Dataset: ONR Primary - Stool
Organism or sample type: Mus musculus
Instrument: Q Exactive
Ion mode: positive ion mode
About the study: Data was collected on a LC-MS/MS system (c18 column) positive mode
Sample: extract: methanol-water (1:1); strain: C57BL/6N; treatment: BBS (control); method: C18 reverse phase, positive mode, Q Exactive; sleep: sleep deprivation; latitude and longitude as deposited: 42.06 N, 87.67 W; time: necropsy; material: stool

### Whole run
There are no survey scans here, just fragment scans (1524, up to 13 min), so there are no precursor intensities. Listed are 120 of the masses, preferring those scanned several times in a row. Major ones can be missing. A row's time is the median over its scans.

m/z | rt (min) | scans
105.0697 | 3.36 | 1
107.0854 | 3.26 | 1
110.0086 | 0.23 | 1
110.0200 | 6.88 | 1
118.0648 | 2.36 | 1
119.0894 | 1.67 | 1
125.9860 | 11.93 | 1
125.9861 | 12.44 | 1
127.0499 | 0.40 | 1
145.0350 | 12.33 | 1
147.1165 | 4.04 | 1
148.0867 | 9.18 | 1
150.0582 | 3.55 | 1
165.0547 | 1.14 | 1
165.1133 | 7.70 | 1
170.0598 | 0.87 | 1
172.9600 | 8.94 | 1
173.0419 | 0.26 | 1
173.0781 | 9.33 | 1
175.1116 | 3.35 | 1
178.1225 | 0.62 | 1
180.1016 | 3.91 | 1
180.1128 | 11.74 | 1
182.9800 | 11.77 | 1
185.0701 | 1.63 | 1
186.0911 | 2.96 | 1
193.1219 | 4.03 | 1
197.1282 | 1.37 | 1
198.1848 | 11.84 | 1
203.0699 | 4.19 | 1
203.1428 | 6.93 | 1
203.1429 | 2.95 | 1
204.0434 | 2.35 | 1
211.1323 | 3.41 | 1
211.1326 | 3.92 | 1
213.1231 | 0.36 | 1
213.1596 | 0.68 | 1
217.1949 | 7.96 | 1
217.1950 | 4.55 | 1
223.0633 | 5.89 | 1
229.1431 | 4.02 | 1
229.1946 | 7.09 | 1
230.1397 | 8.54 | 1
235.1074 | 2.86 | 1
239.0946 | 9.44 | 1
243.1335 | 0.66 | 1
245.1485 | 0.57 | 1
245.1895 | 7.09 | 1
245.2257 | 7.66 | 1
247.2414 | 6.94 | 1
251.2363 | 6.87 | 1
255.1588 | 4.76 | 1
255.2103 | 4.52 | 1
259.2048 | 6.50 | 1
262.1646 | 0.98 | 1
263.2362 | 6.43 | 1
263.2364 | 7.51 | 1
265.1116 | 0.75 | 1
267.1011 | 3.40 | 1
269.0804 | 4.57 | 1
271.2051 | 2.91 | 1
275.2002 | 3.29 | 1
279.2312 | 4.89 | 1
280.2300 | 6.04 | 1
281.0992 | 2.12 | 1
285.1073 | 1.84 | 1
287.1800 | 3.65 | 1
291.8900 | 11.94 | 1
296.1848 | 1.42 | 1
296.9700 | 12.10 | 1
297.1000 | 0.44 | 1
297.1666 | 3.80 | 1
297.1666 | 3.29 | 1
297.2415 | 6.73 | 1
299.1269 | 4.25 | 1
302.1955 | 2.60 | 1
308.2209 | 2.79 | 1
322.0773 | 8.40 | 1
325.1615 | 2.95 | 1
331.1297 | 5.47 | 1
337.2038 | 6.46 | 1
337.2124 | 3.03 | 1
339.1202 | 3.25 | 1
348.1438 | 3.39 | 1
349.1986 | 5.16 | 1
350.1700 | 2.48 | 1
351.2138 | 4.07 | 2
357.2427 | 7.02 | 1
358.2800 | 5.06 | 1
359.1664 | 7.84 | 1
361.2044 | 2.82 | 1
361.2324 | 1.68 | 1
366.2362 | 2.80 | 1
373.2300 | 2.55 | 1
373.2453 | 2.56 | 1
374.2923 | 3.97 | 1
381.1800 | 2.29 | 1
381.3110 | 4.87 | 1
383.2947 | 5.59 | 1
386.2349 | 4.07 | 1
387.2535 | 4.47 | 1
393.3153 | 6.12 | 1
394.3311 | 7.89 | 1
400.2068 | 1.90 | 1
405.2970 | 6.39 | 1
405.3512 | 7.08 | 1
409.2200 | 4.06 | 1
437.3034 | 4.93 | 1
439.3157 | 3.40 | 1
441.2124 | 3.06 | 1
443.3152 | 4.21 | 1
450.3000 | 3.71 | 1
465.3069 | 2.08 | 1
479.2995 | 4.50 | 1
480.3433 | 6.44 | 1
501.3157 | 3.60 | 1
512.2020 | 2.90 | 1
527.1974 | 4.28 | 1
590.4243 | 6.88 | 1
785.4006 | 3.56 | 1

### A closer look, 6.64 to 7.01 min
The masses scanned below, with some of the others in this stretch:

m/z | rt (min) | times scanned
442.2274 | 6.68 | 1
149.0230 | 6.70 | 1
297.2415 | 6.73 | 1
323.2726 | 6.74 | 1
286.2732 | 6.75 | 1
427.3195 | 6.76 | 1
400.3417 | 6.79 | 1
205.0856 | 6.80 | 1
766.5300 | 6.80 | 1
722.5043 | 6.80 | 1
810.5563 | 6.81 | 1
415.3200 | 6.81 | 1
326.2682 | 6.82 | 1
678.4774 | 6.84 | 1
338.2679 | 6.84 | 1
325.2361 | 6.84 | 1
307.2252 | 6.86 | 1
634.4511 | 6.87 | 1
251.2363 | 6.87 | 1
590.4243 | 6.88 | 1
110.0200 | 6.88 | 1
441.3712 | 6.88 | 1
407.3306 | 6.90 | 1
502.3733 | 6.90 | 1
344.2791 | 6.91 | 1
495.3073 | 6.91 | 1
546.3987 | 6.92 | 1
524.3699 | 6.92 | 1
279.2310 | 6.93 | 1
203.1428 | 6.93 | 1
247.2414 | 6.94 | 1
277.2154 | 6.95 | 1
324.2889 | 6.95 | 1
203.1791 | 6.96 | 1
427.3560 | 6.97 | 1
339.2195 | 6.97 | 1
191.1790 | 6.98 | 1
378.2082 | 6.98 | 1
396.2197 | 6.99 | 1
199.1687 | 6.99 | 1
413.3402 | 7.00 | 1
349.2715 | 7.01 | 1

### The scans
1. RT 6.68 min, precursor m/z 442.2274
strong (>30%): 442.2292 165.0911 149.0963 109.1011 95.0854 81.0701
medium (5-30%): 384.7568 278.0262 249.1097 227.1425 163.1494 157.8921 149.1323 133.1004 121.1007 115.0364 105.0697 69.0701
[M+Na]+ of C24H34O6; best candidate, uncertain: COCC(Cc1ccc(OC)c(OC)c1)C(COC)Cc1ccc(OC)c(OC)c1. What was isolated is the M+1 isotope of that ion.

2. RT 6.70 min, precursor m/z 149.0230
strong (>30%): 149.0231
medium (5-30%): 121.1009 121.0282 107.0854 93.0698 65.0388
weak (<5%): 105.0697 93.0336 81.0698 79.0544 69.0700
The ion is C8H5O3+.
Peaks: 65.0388 = C5H5+; 93.0336 = C6H5O+; 121.0282 = C7H5O2+; 149.0231 = precursor

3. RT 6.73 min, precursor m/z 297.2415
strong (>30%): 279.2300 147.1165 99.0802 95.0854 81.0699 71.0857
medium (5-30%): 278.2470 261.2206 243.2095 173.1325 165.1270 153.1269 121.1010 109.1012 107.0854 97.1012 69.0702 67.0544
The ion is C18H33O3+.
Peaks: 67.0544 = C5H7+; 69.0702 = C5H9+; 71.0857 = C5H11+; 81.0699 = C6H9+; 95.0854 = C7H11+; 97.1012 = C7H13+; 99.0802 = C6H11O+; 107.0854 = C8H11+; 109.1012 = C8H13+; 121.1010 = C9H13+; 147.1165 = C11H15+; 153.1269 = C10H17O+; 165.1270 = C11H17O+; 243.2095 = C18H27+; 261.2206 = C18H29O+

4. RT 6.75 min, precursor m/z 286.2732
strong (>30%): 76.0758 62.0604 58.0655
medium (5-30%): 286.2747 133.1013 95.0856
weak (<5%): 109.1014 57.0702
Fragments are those of a N-acylethanolamine. Mass fits NAE 15:0, C17H35NO2, as [M+H]+.
Peaks: 57.0702 = C4H9+; 58.0655 = C3H8N+; 62.0604 = C2H8NO+; 76.0758 = C3H10NO+; 95.0856 = C7H11+; 109.1014 = C8H13+; 133.1013 = C10H13+; 286.2747 = precursor

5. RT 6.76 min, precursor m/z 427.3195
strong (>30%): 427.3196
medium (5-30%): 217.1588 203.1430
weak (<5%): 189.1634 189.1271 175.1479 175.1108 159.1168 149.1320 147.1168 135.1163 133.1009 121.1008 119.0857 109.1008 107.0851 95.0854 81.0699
C28H43O3+; most likely C28H42O3 as [M+H]+. No structure assigned.
Peaks: 81.0699 = C6H9+; 95.0854 = C7H11+; 107.0851 = C8H11+; 109.1008 = C8H13+; 119.0857 = C9H11+; 121.1008 = C9H13+; 133.1009 = C10H13+; 135.1163 = C10H15+; 147.1168 = C11H15+; 149.1320 = C11H17+; 159.1168 = C12H15+; 175.1108 = C12H15O+; 175.1479 = C13H19+; 189.1271 = C13H17O+; 189.1634 = C14H21+; 203.1430 = C14H19O+; 217.1588 = C15H21O+; 427.3196 = precursor

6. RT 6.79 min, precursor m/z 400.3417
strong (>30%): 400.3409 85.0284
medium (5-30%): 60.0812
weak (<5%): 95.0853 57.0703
The ion is C23H46NO4+. Class: Fatty Acyls.
Peaks: 60.0812 = C3H10N+; 85.0284 = C4H5O2+; 400.3409 = precursor

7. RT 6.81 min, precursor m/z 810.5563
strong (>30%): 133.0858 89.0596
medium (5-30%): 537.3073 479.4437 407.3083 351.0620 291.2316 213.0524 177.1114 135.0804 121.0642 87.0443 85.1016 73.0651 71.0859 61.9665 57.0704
C41H80NO14+; most likely C41H76O14 as [M+NH4]+. No structure assigned. Class: Phenol ethers.
Chance of each structure for C41H76O14 [M+NH4]+: 0.44 CCCCCCCCCc1ccc(OCCOCCOCCOCCOCCOCCOCCOCCOCCOCCOCCOCCOCCO)cc1; 0.04 CCCCCC(C)(CC)c1ccc(OCCOCCOCCOCCOCCOCCOCCOCCOCCOCCOCCOCCOCCO)cc1; 0.04 CCCCCCC(C)(C)c1ccc(OCCOCCOCCOCCOCCOCCOCCOCCOCCOCCOCCOCCOCCO)cc1; 0.03 CCC(C)CCC(CC)c1ccc(OCCOCCOCCOCCOCCOCCOCCOCCOCCOCCOCCOCCOCCO)cc1; 0.45 other
Peaks: 57.0704 = C4H9+; 71.0859 = C5H11+; 73.0651 = C4H9O+; 85.1016 = C6H13+; 87.0443 = C4H7O2+; 89.0596 = C4H9O2+; 121.0642 = C8H9O+; 133.0858 = C6H13O3+; 135.0804 = C9H11O+; 177.1114 = C8H17O4+; 291.2316 = C19H31O2+; 479.4437 = C31H59O3+

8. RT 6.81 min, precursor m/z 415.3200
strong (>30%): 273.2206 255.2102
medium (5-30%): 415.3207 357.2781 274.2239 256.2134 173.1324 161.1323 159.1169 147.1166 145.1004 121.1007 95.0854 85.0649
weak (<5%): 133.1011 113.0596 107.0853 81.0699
Level 3: related to the [M+H]+ ion of Tigogenin, CC1CCC2(OC1)OC1CC3C4CCC5CC(O)CCC5(C)C4CCC3(C)C1C2C, with -H2 (-2.0157 Da). Likely C27H42O3, observed as [M+H]+. Probably two fewer hydrogens (one more ring or double bond); the site is not known. The scaffold is a hypothesis.
Peaks: 81.0699 = C6H9+; 95.0854 = C7H11+; 107.0853 = C8H11+; 121.1007 = C9H13+; 133.1011 = C10H13+; 145.1004 = C11H13+; 147.1166 = C11H15+; 159.1169 = C12H15+; 161.1323 = C12H17+; 173.1324 = C13H17+; 255.2102 = C19H27+; 273.2206 = C19H29O+; 415.3207 = precursor

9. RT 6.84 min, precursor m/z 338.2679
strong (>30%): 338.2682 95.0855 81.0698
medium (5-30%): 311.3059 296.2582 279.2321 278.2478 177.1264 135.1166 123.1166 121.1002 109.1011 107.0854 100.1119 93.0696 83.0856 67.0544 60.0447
The ion is C20H36NO3+.
Peaks: 60.0447 = C2H6NO+; 67.0544 = C5H7+; 81.0698 = C6H9+; 83.0856 = C6H11+; 93.0696 = C7H9+; 95.0855 = C7H11+; 100.1119 = C6H14N+; 107.0854 = C8H11+; 109.1011 = C8H13+; 121.1002 = C9H13+; 123.1166 = C9H15+; 135.1166 = C10H15+; 177.1264 = C12H17O+; 278.2478 = C18H32NO+; 279.2321 = C18H31O2+; 296.2582 = C18H34NO2+; 338.2682 = precursor

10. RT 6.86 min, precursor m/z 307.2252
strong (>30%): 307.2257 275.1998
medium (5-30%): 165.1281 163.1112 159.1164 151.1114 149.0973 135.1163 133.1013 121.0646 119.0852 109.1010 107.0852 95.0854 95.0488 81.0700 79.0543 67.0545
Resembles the [M+H]+ spectrum of FA 18:3 methyl ester (m/z 293.2475); the precursor differs by +O -H2. Likely C19H30O3, observed as [M+H]+. The link is tentative.
Peaks: 67.0545 = C5H7+; 79.0543 = C6H7+; 81.0700 = C6H9+; 95.0488 = C6H7O+; 95.0854 = C7H11+; 107.0852 = C8H11+; 109.1010 = C8H13+; 119.0852 = C9H11+; 121.0646 = C8H9O+; 133.1013 = C10H13+; 135.1163 = C10H15+; 151.1114 = C10H15O+; 159.1164 = C12H15+; 163.1112 = C11H15O+; 275.1998 = C18H27O2+; 307.2257 = precursor

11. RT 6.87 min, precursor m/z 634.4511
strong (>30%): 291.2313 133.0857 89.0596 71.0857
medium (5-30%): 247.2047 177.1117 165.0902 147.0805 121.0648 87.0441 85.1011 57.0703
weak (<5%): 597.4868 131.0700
C33H60O10, seen as [M+NH4]+. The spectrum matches Nonoxynol-9, C(COCCOCCOCCOc1ccc(CCCCCCCCC)cc1)OCCOCCOCCOCCOCCO (MSI level 2). Compound class: Benzenoids > Phenol ethers.
Peaks: 57.0703 = C4H9+ (piece *CCCC); 71.0857 = C5H11+ (piece *CCCCC); 85.1011 = C6H13+ (piece *CCCCCC); 87.0441 = C4H7O2+; 89.0596 = C4H9O2+ (piece *CCOCCO); 121.0648 = C8H9O+; 131.0700 = C6H11O3+; 133.0857 = C6H13O3+ (piece *CCOCCOCCO); 147.0805 = C10H11O+; 165.0902 = C10H13O2+; 177.1117 = C8H17O4+ (piece *CCOCCOCCOCCO); 247.2047 = C17H27O+ (piece *CCOc1ccc(CCCCCCCCC)cc1); 291.2313 = C19H31O2+ (piece *CCOCCOc1ccc(CCCCCCCCC)cc1)

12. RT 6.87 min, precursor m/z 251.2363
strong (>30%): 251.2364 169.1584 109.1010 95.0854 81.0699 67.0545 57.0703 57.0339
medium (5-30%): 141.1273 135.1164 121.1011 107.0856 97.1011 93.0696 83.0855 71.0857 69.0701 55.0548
The ion is C17H31O+. Class: Organooxygen compounds.
Peaks: 55.0548 = C4H7+; 57.0339 = C3H5O+; 57.0703 = C4H9+; 67.0545 = C5H7+; 69.0701 = C5H9+; 71.0857 = C5H11+; 81.0699 = C6H9+; 83.0855 = C6H11+; 93.0696 = C7H9+; 95.0854 = C7H11+; 97.1011 = C7H13+; 107.0856 = C8H11+; 109.1010 = C8H13+; 121.1011 = C9H13+; 135.1164 = C10H15+; 141.1273 = C9H17O+; 169.1584 = C11H21O+; 251.2364 = precursor

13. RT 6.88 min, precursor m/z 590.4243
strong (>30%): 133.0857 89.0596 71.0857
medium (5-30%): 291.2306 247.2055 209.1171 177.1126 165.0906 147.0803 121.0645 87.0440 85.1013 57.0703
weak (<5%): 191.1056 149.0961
Level 3: related to the [M+NH4]+ ion of Nonoxynol-9, CCCCCCCCCc1ccc(OCCOCCOCCOCCOCCOCCOCCOCCOCCO)cc1, with -C2H4O (-44.0262 Da). Ion C31H60NO9+, neutral C31H56O9. The formula is firmer than the structure.
Peaks: 57.0703 = C4H9+; 71.0857 = C5H11+; 85.1013 = C6H13+; 87.0440 = C4H7O2+; 121.0645 = C8H9O+; 147.0803 = C10H11O+; 149.0961 = C10H13O+; 165.0906 = C10H13O2+; 191.1056 = C12H15O2+; 209.1171 = C12H17O3+; 247.2055 = C17H27O+; 291.2306 = C19H31O2+

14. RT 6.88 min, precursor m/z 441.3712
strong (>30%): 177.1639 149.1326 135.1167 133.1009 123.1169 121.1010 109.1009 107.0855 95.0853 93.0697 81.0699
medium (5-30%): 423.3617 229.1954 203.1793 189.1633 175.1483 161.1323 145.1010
The ion is C30H49O2+. Class: Prenol lipids.
Chance of each structure for C30H48O2 [M+H]+: 0.08 allobetulone, CC1(C)CCC23CCC4(C)C(CCC5C6(C)CCC(=O)C(C)(C)C6CCC54C)C2C1OC3; 0.04 Betulinaldehyde, C=C(C)C1CCC2(C=O)CCC3(C)C(CCC4C5(C)CCC(O)C(C)(C)C5CCC43C)C12; 0.04 CC1(C)CCC23CCC4(C)C(CCC5C6(C)C(=O)CCC(C)(C)C6CCC54C)C2C1OC3; 0.03 C=C(C=O)C1CCC2(C)CCC3(C)C(CCC4C5(C)CCC(O)C(C)(C)C5CCC43C)C12; 0.81 other
Peaks: 81.0699 = C6H9+; 93.0697 = C7H9+; 95.0853 = C7H11+; 107.0855 = C8H11+; 109.1009 = C8H13+; 121.1010 = C9H13+; 123.1169 = C9H15+; 133.1009 = C10H13+; 135.1167 = C10H15+; 145.1010 = C11H13+; 149.1326 = C11H17+; 161.1323 = C12H17+; 175.1483 = C13H19+; 177.1639 = C13H21+; 189.1633 = C14H21+; 203.1793 = C15H23+; 229.1954 = C17H25+; 423.3617 = C30H47O+

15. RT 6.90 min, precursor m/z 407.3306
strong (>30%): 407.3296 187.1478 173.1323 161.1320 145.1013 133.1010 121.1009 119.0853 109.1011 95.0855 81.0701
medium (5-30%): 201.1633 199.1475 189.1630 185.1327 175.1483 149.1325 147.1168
The ion is C29H43O+. Class: Prenol lipids.
Peaks: 81.0701 = C6H9+; 95.0855 = C7H11+; 109.1011 = C8H13+; 119.0853 = C9H11+; 121.1009 = C9H13+; 133.1010 = C10H13+; 145.1013 = C11H13+; 147.1168 = C11H15+; 149.1325 = C11H17+; 161.1320 = C12H17+; 173.1323 = C13H17+; 175.1483 = C13H19+; 185.1327 = C14H17+; 187.1478 = C14H19+; 189.1630 = C14H21+; 199.1475 = C15H19+; 201.1633 = C15H21+; 407.3296 = precursor

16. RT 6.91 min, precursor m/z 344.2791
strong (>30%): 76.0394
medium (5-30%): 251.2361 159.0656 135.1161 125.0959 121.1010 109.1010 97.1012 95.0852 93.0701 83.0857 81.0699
The ion is C19H38NO4+. Class: Carboxylic acids and derivatives.
Peaks: 76.0394 = C2H6NO2+; 81.0699 = C6H9+; 83.0857 = C6H11+; 93.0701 = C7H9+; 95.0852 = C7H11+; 97.1012 = C7H13+; 109.1010 = C8H13+; 121.1010 = C9H13+; 125.0959 = C8H13O+; 135.1161 = C10H15+; 159.0656 = C7H11O4+; 251.2361 = C17H31O+

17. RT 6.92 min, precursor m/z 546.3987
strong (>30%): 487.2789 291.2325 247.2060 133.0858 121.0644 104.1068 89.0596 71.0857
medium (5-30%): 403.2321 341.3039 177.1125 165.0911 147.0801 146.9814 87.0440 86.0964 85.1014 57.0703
The ion is C29H56NO8+. Class: Phenol ethers.
Peaks: 57.0703 = C4H9+; 71.0857 = C5H11+; 85.1014 = C6H13+; 87.0440 = C4H7O2+; 121.0644 = C8H9O+; 147.0801 = C10H11O+; 165.0911 = C10H13O2+; 247.2060 = C17H27O+; 291.2325 = C19H31O2+; 341.3039 = C21H41O3+; 403.2321 = C20H35O8+

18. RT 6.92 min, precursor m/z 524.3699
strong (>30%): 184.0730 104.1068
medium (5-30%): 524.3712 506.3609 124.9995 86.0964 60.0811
[M+H]+ of LPC 18:0, C26H54NO7P (rule-based lipid annotation). Branching and the place of the chain on the backbone are not determined.
Peaks: 60.0811 = C3H10N+; 86.0964 = C5H12N+; 104.1068 = C5H14NO+; 124.9995 = C2H6O4P+; 184.0730 = C5H15NO4P+; 506.3609 = C26H53NO6P+; 524.3712 = precursor

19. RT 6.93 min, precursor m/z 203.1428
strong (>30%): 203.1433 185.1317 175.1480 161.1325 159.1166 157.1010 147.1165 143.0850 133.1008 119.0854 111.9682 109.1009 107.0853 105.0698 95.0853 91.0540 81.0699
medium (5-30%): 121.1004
The ion is C14H19O+.
Peaks: 81.0699 = C6H9+; 91.0540 = C7H7+; 95.0853 = C7H11+; 105.0698 = C8H9+; 107.0853 = C8H11+; 109.1009 = C8H13+; 119.0854 = C9H11+; 121.1004 = C9H13+; 133.1008 = C10H13+; 143.0850 = C11H11+; 147.1165 = C11H15+; 157.1010 = C12H13+; 159.1166 = C12H15+; 161.1325 = C12H17+; 175.1480 = C13H19+; 185.1317 = C14H17+; 203.1433 = precursor

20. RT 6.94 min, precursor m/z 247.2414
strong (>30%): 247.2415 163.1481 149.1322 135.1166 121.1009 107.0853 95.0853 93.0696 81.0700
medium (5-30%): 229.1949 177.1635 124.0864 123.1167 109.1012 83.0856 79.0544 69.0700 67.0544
The ion is C18H31+.
Peaks: 67.0544 = C5H7+; 69.0700 = C5H9+; 79.0544 = C6H7+; 81.0700 = C6H9+; 83.0856 = C6H11+; 93.0696 = C7H9+; 95.0853 = C7H11+; 107.0853 = C8H11+; 109.1012 = C8H13+; 121.1009 = C9H13+; 123.1167 = C9H15+; 135.1166 = C10H15+; 149.1322 = C11H17+; 163.1481 = C12H19+; 177.1635 = C13H21+; 247.2415 = precursor

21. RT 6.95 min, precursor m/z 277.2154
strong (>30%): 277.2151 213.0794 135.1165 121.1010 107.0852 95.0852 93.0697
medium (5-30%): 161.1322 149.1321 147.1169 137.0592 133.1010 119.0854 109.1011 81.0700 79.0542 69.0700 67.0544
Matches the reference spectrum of FA 18:3;O: C18H30O3, ion [M+H-H2O]+. Class: fatty acid.
Peaks: 67.0544 = C5H7+; 69.0700 = C5H9+; 79.0542 = C6H7+; 81.0700 = C6H9+; 93.0697 = C7H9+; 95.0852 = C7H11+; 107.0852 = C8H11+; 109.1011 = C8H13+; 119.0854 = C9H11+; 121.1010 = C9H13+; 133.1010 = C10H13+; 135.1165 = C10H15+; 137.0592 = C8H9O2+; 147.1169 = C11H15+; 149.1321 = C11H17+; 161.1322 = C12H17+; 277.2151 = precursor

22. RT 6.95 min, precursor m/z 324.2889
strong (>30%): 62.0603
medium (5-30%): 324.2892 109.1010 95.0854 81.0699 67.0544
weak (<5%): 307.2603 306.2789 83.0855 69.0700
[M+H]+ of NAE 18:2, C20H37NO2.
Peaks: 62.0603 = C2H8NO+; 67.0544 = C5H7+; 81.0699 = C6H9+; 95.0854 = C7H11+; 109.1010 = C8H13+; 324.2892 = precursor

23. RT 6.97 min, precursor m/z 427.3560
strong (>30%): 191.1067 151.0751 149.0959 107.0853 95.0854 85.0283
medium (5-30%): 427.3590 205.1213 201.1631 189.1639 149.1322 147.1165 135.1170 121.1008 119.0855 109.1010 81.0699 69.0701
The ion is C29H47O2+.
Peaks: 69.0701 = C5H9+; 81.0699 = C6H9+; 85.0283 = C4H5O2+; 95.0854 = C7H11+; 107.0853 = C8H11+; 109.1010 = C8H13+; 119.0855 = C9H11+; 121.1008 = C9H13+; 135.1170 = C10H15+; 147.1165 = C11H15+; 149.0959 = C10H13O+; 149.1322 = C11H17+; 151.0751 = C9H11O2+; 189.1639 = C14H21+; 191.1067 = C12H15O2+; 201.1631 = C15H21+; 205.1213 = C13H17O2+; 427.3590 = precursor

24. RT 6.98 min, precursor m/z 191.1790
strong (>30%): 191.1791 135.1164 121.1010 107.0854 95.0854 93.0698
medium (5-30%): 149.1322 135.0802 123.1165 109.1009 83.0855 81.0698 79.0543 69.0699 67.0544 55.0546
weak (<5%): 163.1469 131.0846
The ion is C14H23+.
Peaks: 55.0546 = C4H7+; 67.0544 = C5H7+; 69.0699 = C5H9+; 79.0543 = C6H7+; 81.0698 = C6H9+; 83.0855 = C6H11+; 93.0698 = C7H9+; 95.0854 = C7H11+; 107.0854 = C8H11+; 109.1009 = C8H13+; 121.1010 = C9H13+; 123.1165 = C9H15+; 135.1164 = C10H15+; 149.1322 = C11H17+; 163.1469 = C12H19+; 191.1791 = precursor

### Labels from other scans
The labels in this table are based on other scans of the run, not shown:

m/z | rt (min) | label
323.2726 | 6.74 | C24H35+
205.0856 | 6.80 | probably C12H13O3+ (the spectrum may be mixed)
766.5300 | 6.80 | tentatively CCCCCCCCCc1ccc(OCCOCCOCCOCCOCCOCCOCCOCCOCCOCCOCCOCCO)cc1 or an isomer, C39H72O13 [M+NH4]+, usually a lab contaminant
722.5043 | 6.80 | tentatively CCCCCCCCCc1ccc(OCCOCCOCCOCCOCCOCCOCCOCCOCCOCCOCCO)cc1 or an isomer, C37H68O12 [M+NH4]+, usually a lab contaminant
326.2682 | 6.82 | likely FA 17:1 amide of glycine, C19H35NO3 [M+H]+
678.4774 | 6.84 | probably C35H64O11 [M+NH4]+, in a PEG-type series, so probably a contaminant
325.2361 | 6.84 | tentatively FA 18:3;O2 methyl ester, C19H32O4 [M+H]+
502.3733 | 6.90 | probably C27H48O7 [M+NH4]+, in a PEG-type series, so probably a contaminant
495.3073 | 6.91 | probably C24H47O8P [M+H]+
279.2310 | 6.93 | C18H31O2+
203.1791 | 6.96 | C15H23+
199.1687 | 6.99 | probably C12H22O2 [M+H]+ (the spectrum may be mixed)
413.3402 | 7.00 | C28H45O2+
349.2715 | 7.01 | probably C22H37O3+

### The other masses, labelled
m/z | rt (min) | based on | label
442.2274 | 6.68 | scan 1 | perhaps an isotope peak of C24H34NaO6+
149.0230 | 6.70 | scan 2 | C8H5O3+
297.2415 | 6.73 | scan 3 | C18H33O3+
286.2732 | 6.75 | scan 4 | NAE 15:0, C17H35NO2 [M+H]+
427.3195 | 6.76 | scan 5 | probably C28H42O3 [M+H]+
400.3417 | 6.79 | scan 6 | C23H46NO4+
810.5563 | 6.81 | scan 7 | probably C41H76O14 [M+NH4]+, in a PEG-type series, so probably a contaminant
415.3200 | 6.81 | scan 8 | probably C27H42O3 [M+H]+
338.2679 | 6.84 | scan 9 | C20H36NO3+
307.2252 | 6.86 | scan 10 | probably C19H30O3 [M+H]+
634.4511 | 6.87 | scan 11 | putatively Nonoxynol-9, C33H60O10 [M+NH4]+, usually a lab contaminant
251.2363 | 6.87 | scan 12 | C17H31O+
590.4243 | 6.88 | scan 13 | probably C31H56O9 [M+NH4]+, in a PEG-type series, so probably a contaminant
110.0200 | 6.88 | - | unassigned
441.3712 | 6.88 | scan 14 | C30H49O2+
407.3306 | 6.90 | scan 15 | C29H43O+
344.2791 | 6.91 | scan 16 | C19H38NO4+
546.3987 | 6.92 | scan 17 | C29H56NO8+, in a PEG-type series, so probably a contaminant
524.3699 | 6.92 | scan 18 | LPC 18:0, C26H54NO7P [M+H]+
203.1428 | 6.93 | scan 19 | C14H19O+
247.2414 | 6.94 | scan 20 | C18H31+
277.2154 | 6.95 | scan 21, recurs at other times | putatively FA 18:3;O, C18H30O3 [M+H-H2O]+ (perhaps background, or a peak's tail)
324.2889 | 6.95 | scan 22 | NAE 18:2, C20H37NO2 [M+H]+
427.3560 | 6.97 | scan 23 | C29H47O2+
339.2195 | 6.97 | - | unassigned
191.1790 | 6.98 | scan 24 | C14H23+
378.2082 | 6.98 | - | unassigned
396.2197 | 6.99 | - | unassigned